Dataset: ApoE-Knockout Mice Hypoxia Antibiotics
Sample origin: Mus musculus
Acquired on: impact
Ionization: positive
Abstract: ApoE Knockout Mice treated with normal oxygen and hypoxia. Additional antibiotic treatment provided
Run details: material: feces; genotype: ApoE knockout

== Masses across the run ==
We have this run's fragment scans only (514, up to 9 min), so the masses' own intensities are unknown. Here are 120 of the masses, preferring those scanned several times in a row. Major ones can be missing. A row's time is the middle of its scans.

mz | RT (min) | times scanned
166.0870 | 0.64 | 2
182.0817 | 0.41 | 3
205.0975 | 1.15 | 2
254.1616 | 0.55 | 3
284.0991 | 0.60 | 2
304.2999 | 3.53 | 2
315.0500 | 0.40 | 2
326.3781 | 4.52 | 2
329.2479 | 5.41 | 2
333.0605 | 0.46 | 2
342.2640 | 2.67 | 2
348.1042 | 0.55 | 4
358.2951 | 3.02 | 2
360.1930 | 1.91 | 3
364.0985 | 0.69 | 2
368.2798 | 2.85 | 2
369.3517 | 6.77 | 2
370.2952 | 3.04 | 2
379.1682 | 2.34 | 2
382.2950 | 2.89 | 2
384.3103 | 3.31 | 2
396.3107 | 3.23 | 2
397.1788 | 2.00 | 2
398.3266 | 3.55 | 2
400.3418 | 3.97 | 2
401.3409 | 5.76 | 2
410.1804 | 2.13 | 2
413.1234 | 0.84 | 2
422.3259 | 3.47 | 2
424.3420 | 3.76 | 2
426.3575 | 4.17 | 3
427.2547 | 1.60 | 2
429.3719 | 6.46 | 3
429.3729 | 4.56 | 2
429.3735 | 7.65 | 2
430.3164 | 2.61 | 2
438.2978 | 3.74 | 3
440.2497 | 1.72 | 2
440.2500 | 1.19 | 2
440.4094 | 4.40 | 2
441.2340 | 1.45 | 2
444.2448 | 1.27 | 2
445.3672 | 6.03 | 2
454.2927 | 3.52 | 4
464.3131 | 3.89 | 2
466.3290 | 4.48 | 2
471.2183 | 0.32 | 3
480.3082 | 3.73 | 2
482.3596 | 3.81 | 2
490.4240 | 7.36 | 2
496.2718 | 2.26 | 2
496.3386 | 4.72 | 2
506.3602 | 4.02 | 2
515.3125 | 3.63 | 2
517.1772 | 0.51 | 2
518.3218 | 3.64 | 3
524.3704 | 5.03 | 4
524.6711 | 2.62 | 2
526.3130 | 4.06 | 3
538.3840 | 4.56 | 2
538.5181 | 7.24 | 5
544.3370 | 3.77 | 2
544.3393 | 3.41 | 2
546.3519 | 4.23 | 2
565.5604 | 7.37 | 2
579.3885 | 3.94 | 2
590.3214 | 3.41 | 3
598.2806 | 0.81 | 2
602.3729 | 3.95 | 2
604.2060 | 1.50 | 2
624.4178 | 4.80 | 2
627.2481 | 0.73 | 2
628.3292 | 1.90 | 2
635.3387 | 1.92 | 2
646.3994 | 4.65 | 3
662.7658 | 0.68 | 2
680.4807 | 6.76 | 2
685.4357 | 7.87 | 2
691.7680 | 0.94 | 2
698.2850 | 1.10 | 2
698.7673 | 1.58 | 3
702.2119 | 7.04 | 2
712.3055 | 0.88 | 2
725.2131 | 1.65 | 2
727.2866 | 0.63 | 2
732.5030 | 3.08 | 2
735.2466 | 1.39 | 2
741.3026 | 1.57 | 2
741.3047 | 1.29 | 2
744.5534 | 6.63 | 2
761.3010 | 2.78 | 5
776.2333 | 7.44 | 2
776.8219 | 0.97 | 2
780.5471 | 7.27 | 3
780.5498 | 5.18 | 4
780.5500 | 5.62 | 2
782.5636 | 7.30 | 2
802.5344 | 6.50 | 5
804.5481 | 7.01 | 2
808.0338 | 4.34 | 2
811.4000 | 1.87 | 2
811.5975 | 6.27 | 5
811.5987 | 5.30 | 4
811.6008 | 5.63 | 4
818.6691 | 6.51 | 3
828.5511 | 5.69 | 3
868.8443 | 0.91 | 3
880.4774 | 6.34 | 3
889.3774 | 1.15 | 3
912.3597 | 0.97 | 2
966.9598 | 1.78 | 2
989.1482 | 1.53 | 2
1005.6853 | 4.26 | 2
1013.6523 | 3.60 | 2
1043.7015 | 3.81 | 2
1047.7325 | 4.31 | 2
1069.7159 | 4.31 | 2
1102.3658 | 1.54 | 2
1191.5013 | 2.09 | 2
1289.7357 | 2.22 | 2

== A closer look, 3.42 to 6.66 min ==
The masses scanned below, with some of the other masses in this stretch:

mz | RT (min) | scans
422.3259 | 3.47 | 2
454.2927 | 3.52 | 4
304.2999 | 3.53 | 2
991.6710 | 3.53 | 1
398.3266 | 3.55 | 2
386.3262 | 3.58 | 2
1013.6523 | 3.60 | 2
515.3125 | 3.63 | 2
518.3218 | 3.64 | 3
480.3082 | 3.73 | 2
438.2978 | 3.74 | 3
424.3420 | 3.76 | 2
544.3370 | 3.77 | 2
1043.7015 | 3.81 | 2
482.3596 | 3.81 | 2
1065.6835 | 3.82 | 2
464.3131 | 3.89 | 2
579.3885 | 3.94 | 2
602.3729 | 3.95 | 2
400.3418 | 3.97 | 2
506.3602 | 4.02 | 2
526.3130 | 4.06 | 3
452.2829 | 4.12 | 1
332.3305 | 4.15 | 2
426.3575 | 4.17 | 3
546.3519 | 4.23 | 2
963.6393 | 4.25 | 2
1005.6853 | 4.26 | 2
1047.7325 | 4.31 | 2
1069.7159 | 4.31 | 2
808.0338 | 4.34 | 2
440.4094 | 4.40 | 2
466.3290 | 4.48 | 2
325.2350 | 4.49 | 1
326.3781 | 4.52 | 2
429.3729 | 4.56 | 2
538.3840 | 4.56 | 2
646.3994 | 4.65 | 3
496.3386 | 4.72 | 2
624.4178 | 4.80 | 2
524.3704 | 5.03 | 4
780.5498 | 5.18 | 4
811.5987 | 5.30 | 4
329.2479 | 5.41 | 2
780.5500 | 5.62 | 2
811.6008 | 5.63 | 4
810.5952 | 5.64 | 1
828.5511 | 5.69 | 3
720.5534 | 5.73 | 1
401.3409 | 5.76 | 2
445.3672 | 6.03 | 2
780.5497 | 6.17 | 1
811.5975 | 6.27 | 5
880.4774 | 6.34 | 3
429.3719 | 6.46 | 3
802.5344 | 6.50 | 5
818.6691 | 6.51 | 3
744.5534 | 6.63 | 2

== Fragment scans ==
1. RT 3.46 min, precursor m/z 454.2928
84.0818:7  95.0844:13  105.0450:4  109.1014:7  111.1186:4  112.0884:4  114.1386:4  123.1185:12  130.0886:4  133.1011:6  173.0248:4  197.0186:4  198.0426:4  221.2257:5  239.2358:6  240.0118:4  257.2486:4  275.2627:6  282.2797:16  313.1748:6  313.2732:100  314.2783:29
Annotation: [M+H]+ of LPE 16:0, C21H44NO7P (rule-based lipid annotation).
Annotated peaks: 109.1014: C8H13+; 133.1011: C10H13+; 221.2257: C16H29+; 239.2358: C16H31O+; 257.2486: C16H33O2+; 282.2797: C18H36NO+; 313.2732: C19H37O3+

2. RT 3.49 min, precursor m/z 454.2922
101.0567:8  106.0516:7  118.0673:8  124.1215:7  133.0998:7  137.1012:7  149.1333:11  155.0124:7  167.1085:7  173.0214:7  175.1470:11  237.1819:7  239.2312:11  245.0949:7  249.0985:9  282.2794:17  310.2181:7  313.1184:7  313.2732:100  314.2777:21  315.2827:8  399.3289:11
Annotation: Lipid: LPE 16:0 (C21H44NO7P, [M+H]+).
Annotated peaks: 149.1333: C11H17+; 173.0214: C3H10O6P+; 282.2794: C18H36NO+; 313.2732: C19H37O3+

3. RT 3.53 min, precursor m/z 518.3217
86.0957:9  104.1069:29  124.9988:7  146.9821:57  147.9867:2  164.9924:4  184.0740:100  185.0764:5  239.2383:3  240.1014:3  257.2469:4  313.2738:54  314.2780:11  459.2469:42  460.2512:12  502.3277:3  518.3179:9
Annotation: Composition C24H50NNaO7P+; not identified further. Likely class: Glycerophospholipids.
Annotated peaks: 86.0957: C5H12N+; 104.1069: C5H14NO+; 146.9821: C2H5NaO4P+; 164.9924: C2H7NaO5P+; 313.2738: C19H37O3+; 459.2469: C21H41NaO7P+ (loss of C3H9N); 518.3179: C24H50NNaO7P+ (precursor)

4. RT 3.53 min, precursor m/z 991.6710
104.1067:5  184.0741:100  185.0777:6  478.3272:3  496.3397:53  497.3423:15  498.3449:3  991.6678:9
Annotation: Composition C48H101N2O14P2+; not identified further. Likely class: Glycerophospholipids.
Annotated peaks: 104.1067: C5H14NO+; 184.0741: C5H15NO4P+; 991.6678: C48H101N2O14P2+ (precursor)

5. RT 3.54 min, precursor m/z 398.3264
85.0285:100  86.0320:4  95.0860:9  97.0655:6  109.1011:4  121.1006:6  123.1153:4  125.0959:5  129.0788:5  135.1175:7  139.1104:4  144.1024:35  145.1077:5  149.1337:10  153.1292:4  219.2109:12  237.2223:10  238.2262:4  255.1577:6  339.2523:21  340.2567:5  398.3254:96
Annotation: CAR 16:1, C23H43NO4, [M+H]+; acylcarnitine by its class-specific fragments.
Annotated peaks: 85.0285: C4H5O2+; 95.0860: C7H11+; 97.0655: C6H9O+; 121.1006: C9H13+; 125.0959: C8H13O+; 135.1175: C10H15+; 144.1024: C7H14NO2+; 219.2109: C16H27+; 237.2223: C16H29O+; 255.1577: C14H23O4+; 339.2523: C20H35O4+ (loss of C3H9N); 398.3254: C23H44NO4+ (precursor)

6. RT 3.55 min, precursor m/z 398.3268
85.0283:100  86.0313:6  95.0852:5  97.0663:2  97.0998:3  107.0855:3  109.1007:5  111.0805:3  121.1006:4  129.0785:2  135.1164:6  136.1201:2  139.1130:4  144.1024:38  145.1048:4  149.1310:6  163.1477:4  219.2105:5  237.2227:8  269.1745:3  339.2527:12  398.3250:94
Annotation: Fragments are those of a acylcarnitine. Mass fits CAR 16:1, C23H43NO4, as [M+H]+.
Annotated peaks: 85.0283: C4H5O2+; 95.0852: C7H11+; 109.1007: C8H13+; 121.1006: C9H13+; 135.1164: C10H15+; 144.1024: C7H14NO2+; 163.1477: C12H19+; 219.2105: C16H27+; 237.2227: C16H29O+; 339.2527: C20H35O4+ (loss of C3H9N); 398.3250: C23H44NO4+ (precursor)

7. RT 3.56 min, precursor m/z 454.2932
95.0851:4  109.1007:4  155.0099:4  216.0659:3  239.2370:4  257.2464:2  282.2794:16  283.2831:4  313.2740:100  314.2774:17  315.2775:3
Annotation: Lipid: LPE 16:0 (C21H44NO7P, [M+H]+).
Annotated peaks: 95.0851: C7H11+; 155.0099: C3H8O5P+; 282.2794: C18H36NO+; 313.2740: C19H37O3+

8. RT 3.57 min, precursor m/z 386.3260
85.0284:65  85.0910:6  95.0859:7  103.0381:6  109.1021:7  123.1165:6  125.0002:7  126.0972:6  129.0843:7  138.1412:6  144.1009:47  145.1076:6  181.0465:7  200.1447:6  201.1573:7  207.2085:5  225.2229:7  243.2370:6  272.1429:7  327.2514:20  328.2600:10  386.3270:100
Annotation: acylcarnitine; CAR 15:0; C22H43NO4; [M+H]+. The spectrum gives chain length, not branching or attachment site.
Annotated peaks: 85.0284: C4H5O2+; 95.0859: C7H11+; 103.0381: C4H7O3+; 109.1021: C8H13+; 123.1165: C9H15+; 144.1009: C7H14NO2+; 200.1447: C14H18N+; 327.2514: C19H35O4+ (loss of C3H9N); 386.3270: C22H44NO4+ (precursor)

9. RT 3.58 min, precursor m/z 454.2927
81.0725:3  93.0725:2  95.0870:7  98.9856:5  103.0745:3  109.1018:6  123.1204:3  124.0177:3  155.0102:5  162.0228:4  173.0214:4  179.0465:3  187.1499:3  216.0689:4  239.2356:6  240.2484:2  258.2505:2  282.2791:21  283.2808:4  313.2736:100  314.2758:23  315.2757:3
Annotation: lysophosphatidylethanolamine; LPE 16:0; C21H44NO7P; [M+H]+.
Annotated peaks: 109.1018: C8H13+; 155.0102: C3H8O5P+; 173.0214: C3H10O6P+; 239.2356: C16H31O+; 282.2791: C18H36NO+; 313.2736: C19H37O3+

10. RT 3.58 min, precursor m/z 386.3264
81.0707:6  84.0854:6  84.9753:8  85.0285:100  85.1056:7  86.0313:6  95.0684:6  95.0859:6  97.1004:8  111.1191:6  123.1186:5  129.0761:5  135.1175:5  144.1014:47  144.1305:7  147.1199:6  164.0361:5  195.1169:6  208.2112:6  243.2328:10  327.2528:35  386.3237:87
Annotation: [M+H]+ of CAR 15:0, C22H43NO4 (rule-based lipid annotation).
Annotated peaks: 81.0707: C6H9+; 85.0285: C4H5O2+; 95.0859: C7H11+; 97.1004: C7H13+; 135.1175: C10H15+; 144.1014: C7H14NO2+; 243.2328: C15H31O2+; 327.2528: C19H35O4+ (loss of C3H9N); 386.3237: C22H44NO4+ (precursor)

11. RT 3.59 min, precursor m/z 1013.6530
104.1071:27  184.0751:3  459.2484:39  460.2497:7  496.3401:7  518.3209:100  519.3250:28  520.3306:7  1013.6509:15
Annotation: Composition C48H100N2NaO14P2+; not identified further. Likely class: Glycerophospholipids.
Annotated peaks: 104.1071: C5H14NO+; 1013.6509: C48H100N2NaO14P2+ (precursor)

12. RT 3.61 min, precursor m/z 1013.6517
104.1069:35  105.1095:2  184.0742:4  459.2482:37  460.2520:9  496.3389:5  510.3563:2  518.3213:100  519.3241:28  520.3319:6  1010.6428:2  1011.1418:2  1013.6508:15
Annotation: Composition C48H100N2NaO14P2+; not identified further. Likely class: Glycerophospholipids.
Annotated peaks: 104.1069: C5H14NO+; 1013.6508: C48H100N2NaO14P2+ (precursor)

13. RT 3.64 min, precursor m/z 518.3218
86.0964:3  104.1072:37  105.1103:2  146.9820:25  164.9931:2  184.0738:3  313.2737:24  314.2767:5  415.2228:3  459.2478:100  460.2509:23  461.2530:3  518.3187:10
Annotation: C24H50NO7P, [M+Na]+: LPC 16:0 or an isomer (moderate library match). (lysophosphatidylcholine).
Annotated peaks: 86.0964: C5H12N+; 104.1072: C5H14NO+; 146.9820: C2H5NaO4P+; 313.2737: C19H37O3+; 415.2228: C19H37NaO6P+; 459.2478: C21H41NaO7P+ (loss of C3H9N); 518.3187: C24H50NNaO7P+ (precursor)

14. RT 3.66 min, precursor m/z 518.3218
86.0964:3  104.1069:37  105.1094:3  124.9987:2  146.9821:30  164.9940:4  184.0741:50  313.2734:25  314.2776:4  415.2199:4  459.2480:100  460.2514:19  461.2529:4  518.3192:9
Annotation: Tentative: LPC 16:0 (C24H50NO7P, [M+Na]+). Branching and the place of the chain on the backbone are not determined. Class: lysophosphatidylcholine.
Annotated peaks: 86.0964: C5H12N+; 104.1069: C5H14NO+; 146.9821: C2H5NaO4P+; 313.2734: C19H37O3+; 415.2199: C19H37NaO6P+; 459.2480: C21H41NaO7P+ (loss of C3H9N); 518.3192: C24H50NNaO7P+ (precursor)

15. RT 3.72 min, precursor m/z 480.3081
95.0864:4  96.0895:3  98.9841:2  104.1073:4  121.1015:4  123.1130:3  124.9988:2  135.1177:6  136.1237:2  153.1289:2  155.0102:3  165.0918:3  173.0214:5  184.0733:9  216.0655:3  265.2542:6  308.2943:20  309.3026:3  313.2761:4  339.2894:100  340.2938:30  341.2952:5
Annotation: Composition C23H47NO7P+; not identified further. Likely class: Glycerophospholipids.
Annotated peaks: 104.1073: C5H14NO+; 121.1015: C9H13+; 135.1177: C10H15+; 173.0214: C3H10O6P+; 184.0733: C5H15NO4P+; 265.2542: C18H33O+; 308.2943: C20H38NO+; 339.2894: C21H39O3+

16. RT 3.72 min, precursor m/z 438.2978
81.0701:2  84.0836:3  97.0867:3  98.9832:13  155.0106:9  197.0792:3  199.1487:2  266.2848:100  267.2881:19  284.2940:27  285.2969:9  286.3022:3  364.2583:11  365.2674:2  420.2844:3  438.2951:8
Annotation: [M+H]+ of C21H44NO6P. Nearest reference: LPE O-16:1; the fit is partial. Belongs to ether lysophosphatidylethanolamine.
Annotated peaks: 81.0701: C6H9+; 98.9832: H4O4P+; 155.0106: C3H8O5P+; 266.2848: C18H36N+; 284.2940: C18H38NO+; 438.2951: C21H45NO6P+ (precursor)

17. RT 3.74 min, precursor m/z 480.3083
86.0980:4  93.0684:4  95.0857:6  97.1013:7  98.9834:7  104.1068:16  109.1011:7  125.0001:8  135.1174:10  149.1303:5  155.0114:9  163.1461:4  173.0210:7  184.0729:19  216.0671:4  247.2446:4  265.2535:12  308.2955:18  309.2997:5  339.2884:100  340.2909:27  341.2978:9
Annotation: Composition C23H47NO7P+; not identified further. Likely class: Glycerophospholipids.
Annotated peaks: 95.0857: C7H11+; 97.1013: C7H13+; 98.9834: H4O4P+; 104.1068: C5H14NO+; 109.1011: C8H13+; 125.0001: C2H6O4P+; 135.1174: C10H15+; 155.0114: C3H8O5P+; 173.0210: C3H10O6P+; 184.0729: C5H15NO4P+; 265.2535: C18H33O+; 308.2955: C20H38NO+; 339.2884: C21H39O3+

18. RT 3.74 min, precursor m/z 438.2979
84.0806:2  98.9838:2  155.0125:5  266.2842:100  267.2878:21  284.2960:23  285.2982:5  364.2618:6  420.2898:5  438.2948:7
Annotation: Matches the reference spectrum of LPE O-16:1: C21H44NO6P, ion [M+H]+. Belongs to ether lysophosphatidylethanolamine.
Annotated peaks: 84.0806: C5H10N+; 98.9838: H4O4P+; 266.2842: C18H36N+; 284.2960: C18H38NO+; 364.2618: C18H39NO4P+ (loss of C3H6O2); 420.2898: C21H43NO5P+ (loss of H2O); 438.2948: C21H45NO6P+ (precursor)

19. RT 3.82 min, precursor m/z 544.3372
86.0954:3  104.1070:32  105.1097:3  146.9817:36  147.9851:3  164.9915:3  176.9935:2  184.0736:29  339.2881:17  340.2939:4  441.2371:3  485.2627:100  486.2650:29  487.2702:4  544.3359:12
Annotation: Composition C26H52NNaO7P+; not identified further. Likely class: Glycerophospholipids.
Annotated peaks: 104.1070: C5H14NO+; 146.9817: C2H5NaO4P+; 485.2627: C23H43NaO7P+ (loss of C3H9N); 544.3359: C26H52NNaO7P+ (precursor)

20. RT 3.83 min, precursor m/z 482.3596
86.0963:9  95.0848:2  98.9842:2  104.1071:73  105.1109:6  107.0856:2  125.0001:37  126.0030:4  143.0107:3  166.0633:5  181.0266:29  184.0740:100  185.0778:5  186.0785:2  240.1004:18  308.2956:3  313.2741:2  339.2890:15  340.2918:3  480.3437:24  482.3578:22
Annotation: [M+H]+ of C24H52NO6P. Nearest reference: LPC O-16:0; the fit is partial. (ether lysophosphatidylcholine).
Annotated peaks: 104.1071: C5H14NO+; 125.0001: C2H6O4P+; 181.0266: C5H10O5P+; 184.0740: C5H15NO4P+; 240.1004: C8H19NO5P+; 482.3578: C24H53NO6P+ (precursor)

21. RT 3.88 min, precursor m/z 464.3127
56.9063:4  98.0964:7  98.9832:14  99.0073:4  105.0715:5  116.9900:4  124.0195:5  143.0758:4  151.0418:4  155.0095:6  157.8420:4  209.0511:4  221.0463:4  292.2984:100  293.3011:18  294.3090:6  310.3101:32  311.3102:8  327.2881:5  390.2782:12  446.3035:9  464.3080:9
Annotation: C23H47NO6P+; most likely C23H46NO6P as [M+H]+. No structure assigned. Likely class: Glycerophospholipids.
Annotated peaks: 98.0964: C6H12N+; 98.9832: H4O4P+; 99.0073: C4H3O3+; 155.0095: C3H8O5P+; 292.2984: C20H38N+; 310.3101: C20H40NO+; 327.2881: C20H39O3+; 390.2782: C20H41NO4P+ (loss of C3H6O2); 446.3035: C23H45NO5P+ (loss of H2O)
Structure candidates for C23H46NO6P [M+H]+, most likely first: CCCCCC=CCC=CCCCCCCCCNCCOP(=O)(O)OCC(O)CO (in silico) 0.14; none of these 0.86

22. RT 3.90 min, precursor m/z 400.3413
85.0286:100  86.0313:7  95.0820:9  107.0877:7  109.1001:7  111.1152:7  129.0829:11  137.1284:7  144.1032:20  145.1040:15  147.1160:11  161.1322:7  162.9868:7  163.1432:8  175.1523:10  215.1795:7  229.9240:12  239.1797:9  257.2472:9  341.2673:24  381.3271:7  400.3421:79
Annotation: Lipid: CAR 16:0 (C23H45NO4, [M+H]+).
Annotated peaks: 85.0286: C4H5O2+; 147.1160: C11H15+; 161.1322: C12H17+; 215.1795: C16H23+; 257.2472: C16H33O2+; 341.2673: C20H37O4+ (loss of C3H9N); 400.3421: C23H46NO4+ (precursor)

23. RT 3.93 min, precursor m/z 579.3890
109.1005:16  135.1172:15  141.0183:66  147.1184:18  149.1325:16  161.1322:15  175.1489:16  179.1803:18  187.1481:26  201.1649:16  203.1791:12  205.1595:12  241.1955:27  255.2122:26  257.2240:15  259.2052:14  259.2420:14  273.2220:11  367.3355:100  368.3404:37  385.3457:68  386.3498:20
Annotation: Composition C33H55O8+; not identified further. Likely class: Steroids and steroid derivatives.
Annotated peaks: 109.1005: C8H13+; 135.1172: C10H15+; 141.0183: C6H5O4+; 149.1325: C11H17+; 161.1322: C12H17+; 175.1489: C13H19+; 179.1803: C13H23+; 187.1481: C14H19+; 201.1649: C15H21+; 203.1791: C15H23+; 205.1595: C14H21O+; 241.1955: C18H25+; 255.2122: C19H27+; 259.2052: C18H27O+; 259.2420: C19H31+; 273.2220: C19H29O+; 367.3355: C27H43+; 385.3457: C27H45O+

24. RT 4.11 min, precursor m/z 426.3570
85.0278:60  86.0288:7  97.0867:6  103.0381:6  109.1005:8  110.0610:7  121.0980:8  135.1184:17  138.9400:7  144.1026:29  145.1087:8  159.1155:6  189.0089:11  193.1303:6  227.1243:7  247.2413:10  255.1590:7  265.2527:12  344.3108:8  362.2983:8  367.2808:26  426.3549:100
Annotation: Composition C25H48NO4+; not identified further. Likely class: Fatty Acyls.
Annotated peaks: 85.0278: C4H5O2+; 103.0381: C4H7O3+; 109.1005: C8H13+; 110.0610: C6H8NO+; 144.1026: C7H14NO2+; 247.2413: C18H31+; 255.1590: C14H23O4+; 265.2527: C18H33O+; 426.3549: C25H48NO4+ (precursor)

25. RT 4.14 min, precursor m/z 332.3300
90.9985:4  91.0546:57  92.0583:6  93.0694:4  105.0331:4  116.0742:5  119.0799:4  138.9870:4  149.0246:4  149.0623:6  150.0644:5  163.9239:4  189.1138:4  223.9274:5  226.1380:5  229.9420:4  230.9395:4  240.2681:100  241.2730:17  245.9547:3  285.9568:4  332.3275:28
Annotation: Composition C23H42N+; not identified further. Likely class: Benzene and substituted derivatives.
Annotated peaks: 91.0546: C7H7+; 93.0694: C7H9+; 240.2681: C16H34N+ (loss of C7H8); 332.3275: C23H42N+ (precursor)

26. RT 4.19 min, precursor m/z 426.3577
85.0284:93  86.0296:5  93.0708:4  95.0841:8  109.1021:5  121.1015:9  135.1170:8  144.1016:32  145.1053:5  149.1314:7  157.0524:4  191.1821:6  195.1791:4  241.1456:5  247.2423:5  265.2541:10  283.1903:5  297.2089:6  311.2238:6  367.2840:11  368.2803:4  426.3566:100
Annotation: acylcarnitine; CAR 18:1; C25H47NO4; [M+H]+. Double-bond position and branching are not determined.
Annotated peaks: 85.0284: C4H5O2+; 93.0708: C7H9+; 109.1021: C8H13+; 121.1015: C9H13+; 135.1170: C10H15+; 144.1016: C7H14NO2+; 247.2423: C18H31+; 265.2541: C18H33O+; 283.1903: C16H27O4+; 367.2840: C22H39O4+ (loss of C3H9N); 368.2803: C21H38NO4+ (loss of C4H10); 426.3566: C25H48NO4+ (precursor)

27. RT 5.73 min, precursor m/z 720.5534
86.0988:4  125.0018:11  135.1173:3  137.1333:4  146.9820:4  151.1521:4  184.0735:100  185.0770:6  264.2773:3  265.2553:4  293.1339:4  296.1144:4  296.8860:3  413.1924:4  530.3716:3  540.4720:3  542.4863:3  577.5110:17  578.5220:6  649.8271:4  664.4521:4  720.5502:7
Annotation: Lipid PC 31:0 (C39H78NO8P, [M+H]+); chains and positions are not fixed.
Annotated peaks: 184.0735: C5H15NO4P+; 720.5502: C39H79NO8P+ (precursor)

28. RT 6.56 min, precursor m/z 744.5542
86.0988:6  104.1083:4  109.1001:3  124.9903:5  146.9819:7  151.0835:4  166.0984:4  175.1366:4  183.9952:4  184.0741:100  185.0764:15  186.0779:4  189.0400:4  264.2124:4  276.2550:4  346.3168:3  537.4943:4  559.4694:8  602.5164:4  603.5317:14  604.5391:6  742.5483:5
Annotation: Composition C41H79NO8P+; not identified further. Likely class: Glycerophospholipids.
Annotated peaks: 184.0741: C5H15NO4P+; 559.4694: C36H63O4+; 603.5317: C39H71O4+

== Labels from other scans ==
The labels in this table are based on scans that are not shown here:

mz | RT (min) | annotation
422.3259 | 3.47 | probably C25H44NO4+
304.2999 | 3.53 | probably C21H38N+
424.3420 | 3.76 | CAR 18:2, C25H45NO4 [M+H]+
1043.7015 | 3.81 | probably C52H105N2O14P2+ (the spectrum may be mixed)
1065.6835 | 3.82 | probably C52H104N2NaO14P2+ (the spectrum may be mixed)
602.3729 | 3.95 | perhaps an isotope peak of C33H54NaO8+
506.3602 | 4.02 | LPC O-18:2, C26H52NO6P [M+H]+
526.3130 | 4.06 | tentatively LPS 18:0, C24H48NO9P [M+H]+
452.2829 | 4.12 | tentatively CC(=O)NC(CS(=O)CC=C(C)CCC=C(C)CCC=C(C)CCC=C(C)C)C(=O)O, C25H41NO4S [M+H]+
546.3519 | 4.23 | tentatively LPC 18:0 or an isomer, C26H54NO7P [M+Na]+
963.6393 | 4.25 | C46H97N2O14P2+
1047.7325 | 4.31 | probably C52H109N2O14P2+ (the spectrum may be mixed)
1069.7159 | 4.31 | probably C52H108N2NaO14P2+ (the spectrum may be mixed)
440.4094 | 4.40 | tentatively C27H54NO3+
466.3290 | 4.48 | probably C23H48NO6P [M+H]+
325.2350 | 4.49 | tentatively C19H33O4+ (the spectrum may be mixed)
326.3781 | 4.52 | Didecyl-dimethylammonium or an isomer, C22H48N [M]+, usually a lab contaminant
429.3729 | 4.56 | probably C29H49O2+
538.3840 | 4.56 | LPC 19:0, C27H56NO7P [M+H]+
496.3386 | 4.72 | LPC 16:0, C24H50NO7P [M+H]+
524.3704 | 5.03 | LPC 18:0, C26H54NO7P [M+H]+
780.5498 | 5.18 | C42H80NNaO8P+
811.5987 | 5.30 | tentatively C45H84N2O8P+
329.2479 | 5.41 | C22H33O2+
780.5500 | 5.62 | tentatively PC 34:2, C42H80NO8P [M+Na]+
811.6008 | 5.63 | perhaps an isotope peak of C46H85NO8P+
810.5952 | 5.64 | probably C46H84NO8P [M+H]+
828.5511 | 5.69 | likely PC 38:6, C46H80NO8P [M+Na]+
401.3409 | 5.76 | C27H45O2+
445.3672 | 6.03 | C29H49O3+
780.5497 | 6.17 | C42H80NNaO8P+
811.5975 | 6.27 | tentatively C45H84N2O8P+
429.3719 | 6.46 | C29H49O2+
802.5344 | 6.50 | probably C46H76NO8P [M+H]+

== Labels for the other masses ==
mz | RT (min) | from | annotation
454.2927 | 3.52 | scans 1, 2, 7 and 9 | LPE 16:0, C21H44NO7P [M+H]+
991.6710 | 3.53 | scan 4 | C48H101N2O14P2+
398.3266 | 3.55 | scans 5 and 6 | CAR 16:1, C23H43NO4 [M+H]+
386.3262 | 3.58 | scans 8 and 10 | CAR 15:0, C22H43NO4 [M+H]+
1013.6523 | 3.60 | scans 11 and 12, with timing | probably [2M+Na]+ of the molecule that gives 518.3218 (tentatively LPC 16:0 or an isomer)
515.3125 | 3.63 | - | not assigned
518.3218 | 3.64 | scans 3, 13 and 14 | tentatively LPC 16:0 or an isomer, C24H50NO7P [M+Na]+
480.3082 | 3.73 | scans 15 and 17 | C23H47NO7P+
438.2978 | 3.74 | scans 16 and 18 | putatively LPE O-16:1, C21H44NO6P [M+H]+
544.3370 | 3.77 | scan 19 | C26H52NNaO7P+
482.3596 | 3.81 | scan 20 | tentatively LPC O-16:0 or an isomer, C24H52NO6P [M+H]+
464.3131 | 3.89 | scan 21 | probably C23H46NO6P [M+H]+
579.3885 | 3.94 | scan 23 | C33H55O8+
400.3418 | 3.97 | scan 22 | CAR 16:0, C23H45NO4 [M+H]+
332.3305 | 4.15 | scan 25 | C23H42N+
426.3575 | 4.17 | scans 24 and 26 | CAR 18:1, C25H47NO4 [M+H]+
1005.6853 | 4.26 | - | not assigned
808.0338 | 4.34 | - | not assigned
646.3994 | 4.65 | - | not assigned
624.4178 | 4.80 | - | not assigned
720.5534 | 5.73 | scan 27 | PC 31:0, C39H78NO8P [M+H]+
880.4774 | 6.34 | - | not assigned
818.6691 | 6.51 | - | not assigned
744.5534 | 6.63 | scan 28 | C41H79NO8P+

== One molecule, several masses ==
- At 3.64 min, 2 masses probably come from one molecule, tentatively LPC 16:0 or an isomer (C24H50NO7P): 518.3218 [M+Na]+ and 1013.6523 [2M+Na]+.